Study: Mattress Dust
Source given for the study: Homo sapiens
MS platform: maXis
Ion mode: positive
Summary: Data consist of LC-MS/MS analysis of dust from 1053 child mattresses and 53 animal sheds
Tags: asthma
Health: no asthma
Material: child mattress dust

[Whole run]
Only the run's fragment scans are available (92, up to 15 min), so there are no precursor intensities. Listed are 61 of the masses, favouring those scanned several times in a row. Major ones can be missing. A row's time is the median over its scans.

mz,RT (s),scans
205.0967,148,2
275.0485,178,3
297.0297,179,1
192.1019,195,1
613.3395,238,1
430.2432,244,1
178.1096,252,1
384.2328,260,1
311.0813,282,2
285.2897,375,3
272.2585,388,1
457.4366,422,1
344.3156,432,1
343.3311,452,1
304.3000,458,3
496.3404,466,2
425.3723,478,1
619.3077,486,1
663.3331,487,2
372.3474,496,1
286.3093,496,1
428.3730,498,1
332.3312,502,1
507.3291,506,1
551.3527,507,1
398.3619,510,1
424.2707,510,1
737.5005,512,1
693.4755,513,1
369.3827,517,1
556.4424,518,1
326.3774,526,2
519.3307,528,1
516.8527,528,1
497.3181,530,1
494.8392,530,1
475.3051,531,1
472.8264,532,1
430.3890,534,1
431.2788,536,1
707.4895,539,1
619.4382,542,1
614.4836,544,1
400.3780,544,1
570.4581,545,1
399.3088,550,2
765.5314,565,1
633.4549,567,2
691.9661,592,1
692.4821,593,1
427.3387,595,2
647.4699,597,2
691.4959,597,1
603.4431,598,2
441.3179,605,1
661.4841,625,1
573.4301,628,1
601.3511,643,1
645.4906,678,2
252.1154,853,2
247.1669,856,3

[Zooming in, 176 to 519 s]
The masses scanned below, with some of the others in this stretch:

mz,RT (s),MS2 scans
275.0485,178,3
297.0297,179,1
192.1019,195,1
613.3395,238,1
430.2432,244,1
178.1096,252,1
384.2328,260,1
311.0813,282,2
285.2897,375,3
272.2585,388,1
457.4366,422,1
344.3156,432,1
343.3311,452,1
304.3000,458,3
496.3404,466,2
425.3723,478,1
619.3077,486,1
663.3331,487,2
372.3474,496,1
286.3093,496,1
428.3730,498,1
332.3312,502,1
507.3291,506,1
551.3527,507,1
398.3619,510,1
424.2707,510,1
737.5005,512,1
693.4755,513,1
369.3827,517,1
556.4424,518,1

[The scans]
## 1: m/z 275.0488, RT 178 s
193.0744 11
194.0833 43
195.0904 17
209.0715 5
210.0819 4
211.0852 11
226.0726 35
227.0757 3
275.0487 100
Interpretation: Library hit: Ensulizole; C13H10N2O3S; [M+H]+; c1cc2[nH]c(-c3ccccc3)nc2cc1S(=O)(=O)O. Class: Benzimidazoles.
Peak assignments: 275.0487 C13H11N2O3S+ (precursor); 211.0852 C13H11N2O+ loss of O2S; 195.0904 C13H11N2+ (*c1ccc2[nH]c(-c3ccccc3)nc2c1); 193.0744 C13H9N2+ (*c1ccc2[nH]c(-c3ccccc3)nc2c1)

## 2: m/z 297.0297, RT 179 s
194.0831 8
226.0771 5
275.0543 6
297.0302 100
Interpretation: Comes out with scan 1, and together they fit one molecule, C13H10N2O3S, as [M+H]+ there and [M+Na]+ here. That would make the ion C13H10N2NaO3S+.

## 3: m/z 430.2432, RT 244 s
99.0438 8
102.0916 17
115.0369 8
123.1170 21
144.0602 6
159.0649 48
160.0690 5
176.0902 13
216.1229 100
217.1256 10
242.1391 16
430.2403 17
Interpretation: [M+H]+ of C21H35NO8, probably COC(=O)CCC(=O)OCCN1C(C)(C)CC(OC(=O)CCC(=O)OC)CC1(C)C. (p = 0.78).
Structure candidates for C21H35NO8 [M+H]+, most likely first: COC(=O)CCC(=O)OCCN1C(C)(C)CC(OC(=O)CCC(=O)OC)CC1(C)C, p=78%; other, p=22%
Peak assignments: 430.2403 C21H36NO8+ (precursor); 242.1391 C12H20NO4+; 216.1229 C10H18NO4+; 176.0902 C7H14NO4+; 159.0649 C7H11O4+ (*CCOC(=O)CCC(=O)OC); 123.1170 C9H15+; 102.0916 C5H12NO+; 99.0438 C5H7O2+

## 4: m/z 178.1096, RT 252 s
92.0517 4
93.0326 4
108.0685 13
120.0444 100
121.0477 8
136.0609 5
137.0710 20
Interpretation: Best ion formula, uncertain: C8H12N5+. (p = 0.50).
Peak assignments: 136.0609 C5H6N5+ loss of C3H6

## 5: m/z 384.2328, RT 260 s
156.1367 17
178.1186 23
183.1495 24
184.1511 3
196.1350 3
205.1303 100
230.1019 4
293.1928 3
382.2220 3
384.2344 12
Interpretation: Best ion formula, uncertain: C18H35NNaO6+. A better scan would help confirm this. (p = 0.65).
Structure candidates for C18H35NO6 [M+Na]+, most likely first: O=C(O)CNC(=O)CCCCCCCC(O)C(O)CCCCCCO (in silico), p=11%; other, p=89%
Peak assignments: 384.2344 C18H35NNaO6+ (precursor); 178.1186 C9H17NNaO+; 156.1367 C9H18NO+

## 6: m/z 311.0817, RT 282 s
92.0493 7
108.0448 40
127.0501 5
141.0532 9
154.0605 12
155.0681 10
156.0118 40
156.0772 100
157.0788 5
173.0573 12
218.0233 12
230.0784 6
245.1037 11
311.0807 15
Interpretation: [M+H]+ of C12H14N4O4S, probably Sulfadimethoxine, COc1cc(NS(=O)(=O)c2ccc(N)cc2)nc(OC)n1. (p = 0.78). Likely class: Benzene and substituted derivatives.
Structure candidates for C12H14N4O4S [M+H]+, most likely first: Sulfadimethoxine, COc1cc(NS(=O)(=O)c2ccc(N)cc2)nc(OC)n1, p=78%; sulphamoprine, COc1cc(OC)nc(NS(=O)(=O)c2ccc(N)cc2)n1, p=9%; Sulfadoxine, COc1ncnc(NS(=O)(=O)c2ccc(N)cc2)c1OC, p=5%; other, p=8%
Peak assignments: 311.0807 C12H15N4O4S+ (precursor); 245.1037 C12H13N4O2+ loss of H2O2S; 218.0233 C6H8N3O4S+ (*S(=O)(=O)Nc1cc(OC)nc(OC)n1); 173.0573 C6H9N2O4+; 156.0772 C6H10N3O2+ (*Nc1cc(OC)nc(OC)n1); 156.0118 C6H6NO2S+ (*S(=O)(=O)c1ccc(N)cc1); 154.0605 C6H8N3O2+ (*Nc1cc(OC)nc(OC)n1); 127.0501 C5H7N2O2+; 108.0448 C6H6NO+; 92.0493 C6H6N+ (*c1ccc(N)cc1)

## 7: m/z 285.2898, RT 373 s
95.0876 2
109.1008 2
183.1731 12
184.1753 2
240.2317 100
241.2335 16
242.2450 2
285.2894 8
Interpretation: [M+H]+ of C17H36N2O; probably N-[3-(Dimethylamino)propyl]dodecanamide, CCCCCCCCCCCC(=O)NCCCN(C)C or a near isomer. (p = 0.90). Likely class: Fatty Acyls.
Peak assignments: 285.2894 C17H37N2O+ (precursor); 240.2317 C15H30NO+ loss of C2H7N; 183.1731 C12H23O+

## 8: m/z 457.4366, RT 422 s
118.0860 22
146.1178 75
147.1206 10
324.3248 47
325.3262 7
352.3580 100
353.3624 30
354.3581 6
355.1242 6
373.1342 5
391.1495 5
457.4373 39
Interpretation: [M+H]+ of C27H56N2O3; a weak lead is CCCCCCCCC=CCCCCCCCCN(CCO)CCCN(CCO)CCO or something close to it. (p = 0.68).
Peak assignments: 457.4373 C27H57N2O3+ (precursor); 352.3580 C23H46NO+; 324.3248 C21H42NO+; 146.1178 C7H16NO2+; 118.0860 C5H12NO2+

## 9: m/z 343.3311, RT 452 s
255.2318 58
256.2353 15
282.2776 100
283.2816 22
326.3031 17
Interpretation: Likely formula C20H42N2O2 ([M+H]+, ion C20H43N2O2+). (p = 0.97).
Peak assignments: 326.3031 C20H40NO2+ loss of NH3; 282.2776 C18H36NO+ loss of C2H7NO; 255.2318 C16H31O2+ loss of C4H12N2

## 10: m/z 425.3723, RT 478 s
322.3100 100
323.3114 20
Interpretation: [M+H]+ of C25H48N2O3; a weak lead is CCCCCCCCC=CCCCCCCCC(=O)NCCC[N+](C)(C)CC(=O)[O-] or something close to it. (p = 0.69).
Peak assignments: 322.3100 C21H40NO+

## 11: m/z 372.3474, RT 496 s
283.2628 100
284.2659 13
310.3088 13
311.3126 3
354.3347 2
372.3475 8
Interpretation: Likely formula C22H45NO3 ([M+H]+, ion C22H46NO3+). (p = 0.82).
Structure candidates for C22H46NO3 [M]+, most likely first: 2-hexadecanoyloxyethyl-(2-hydroxyethyl)-dimethylazanium, CCCCCCCCCCCCCCCC(=O)OCC[N+](C)(C)CCO, p=11%; other, p=89%
Peak assignments: 372.3475 C22H46NO3+ (precursor); 310.3088 C20H40NO+ loss of C2H6O2; 283.2628 C18H35O2+ loss of C4H11NO

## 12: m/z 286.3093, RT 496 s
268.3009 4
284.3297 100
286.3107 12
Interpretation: Ion formula C18H40NO+; adduct and structure open. A better scan would help confirm this. Much of the strong signal is not assigned to this ion.

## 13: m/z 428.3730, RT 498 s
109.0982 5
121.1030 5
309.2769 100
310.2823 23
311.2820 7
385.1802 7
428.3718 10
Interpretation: [M]+ of C25H50NO4; a weak lead is CCCCCCCCC=CCCCCCCCC(=O)OCC[N+](C)(CCO)CCO or something close to it. (p = 0.59).
Peak assignments: 428.3718 C25H50NO4+ (precursor); 309.2769 C20H37O2+; 121.1030 C9H13+

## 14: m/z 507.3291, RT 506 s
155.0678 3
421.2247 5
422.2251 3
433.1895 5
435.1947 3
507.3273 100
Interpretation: Best ion formula, uncertain: C29H47O7+. A better scan would help confirm this.

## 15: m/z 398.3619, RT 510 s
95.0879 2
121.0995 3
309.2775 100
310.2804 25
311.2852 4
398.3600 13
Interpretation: [M]+ of C24H48NO3; a weak lead is CCCCCCCCC=CCCCCCCCC(=O)OCC[N+](C)(C)CCO or something close to it. (p = 0.58). Likely class: Fatty Acyls.
Peak assignments: 398.3600 C24H48NO3+ (precursor); 309.2775 C20H37O2+ loss of C4H11NO

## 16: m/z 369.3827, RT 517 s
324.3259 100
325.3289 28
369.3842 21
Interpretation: [M+H]+ of C23H48N2O; probably Stearamidopropyl dimethylamine, CCCCCCCCCCCCCCCCCC(=O)NCCCN(C)C or a near isomer. (p = 0.80). Likely class: Fatty Acyls.
Peak assignments: 369.3842 C23H49N2O+ (precursor); 324.3259 C21H42NO+ loss of C2H7N

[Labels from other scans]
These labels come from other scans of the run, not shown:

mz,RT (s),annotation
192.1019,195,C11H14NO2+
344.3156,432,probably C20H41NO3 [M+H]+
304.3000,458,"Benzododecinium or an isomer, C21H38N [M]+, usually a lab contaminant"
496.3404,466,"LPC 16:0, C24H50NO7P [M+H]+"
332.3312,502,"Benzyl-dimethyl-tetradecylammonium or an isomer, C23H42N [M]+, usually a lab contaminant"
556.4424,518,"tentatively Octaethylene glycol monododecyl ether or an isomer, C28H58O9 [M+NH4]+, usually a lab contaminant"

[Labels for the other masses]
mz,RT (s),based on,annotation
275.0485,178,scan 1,"putatively Ensulizole, C13H10N2O3S [M+H]+, usually a lab contaminant"
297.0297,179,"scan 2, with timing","probably [M+Na]+ of the molecule that gives 275.0485 (putatively Ensulizole), usually a lab contaminant"
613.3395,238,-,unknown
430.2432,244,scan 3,"likely COC(=O)CCC(=O)OCCN1C(C)(C)CC(OC(=O)CCC(=O)OC)CC1(C)C, C21H35NO8 [M+H]+, usually a lab contaminant"
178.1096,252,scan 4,tentatively C8H12N5+
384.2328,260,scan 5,tentatively C18H35NNaO6+
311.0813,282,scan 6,"likely Sulfadimethoxine, C12H14N4O4S [M+H]+, often an added standard"
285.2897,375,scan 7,"likely N-[3-(Dimethylamino)propyl]dodecanamide or an isomer, C17H36N2O [M+H]+, usually a lab contaminant"
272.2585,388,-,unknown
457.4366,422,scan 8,"tentatively CCCCCCCCC=CCCCCCCCCN(CCO)CCCN(CCO)CCO or an isomer, C27H56N2O3 [M+H]+"
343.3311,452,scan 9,probably C20H42N2O2 [M+H]+
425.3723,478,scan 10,"tentatively CCCCCCCCC=CCCCCCCCC(=O)NCCC[N+](C)(C)CC(=O)[O-] or an isomer, C25H48N2O3 [M+H]+, usually a lab contaminant"
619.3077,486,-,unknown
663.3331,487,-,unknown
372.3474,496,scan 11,probably C22H45NO3 [M+H]+
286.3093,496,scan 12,probably C18H40NO+ (the spectrum may be mixed)
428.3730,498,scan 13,"tentatively CCCCCCCCC=CCCCCCCCC(=O)OCC[N+](C)(CCO)CCO or an isomer, C25H50NO4 [M]+, usually a lab contaminant"
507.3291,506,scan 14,tentatively C29H47O7+
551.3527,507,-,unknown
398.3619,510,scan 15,"tentatively CCCCCCCCC=CCCCCCCCC(=O)OCC[N+](C)(C)CCO or an isomer, C24H48NO3 [M]+, usually a lab contaminant"
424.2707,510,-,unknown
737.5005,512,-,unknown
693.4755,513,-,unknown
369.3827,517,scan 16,"likely Stearamidopropyl dimethylamine or an isomer, C23H48N2O [M+H]+, usually a lab contaminant"

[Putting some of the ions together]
- At 178 s, 2 masses probably come from one molecule, putatively Ensulizole (C13H10N2O3S), usually a lab contaminant: 275.0485 [M+H]+ and 297.0297 [M+Na]+.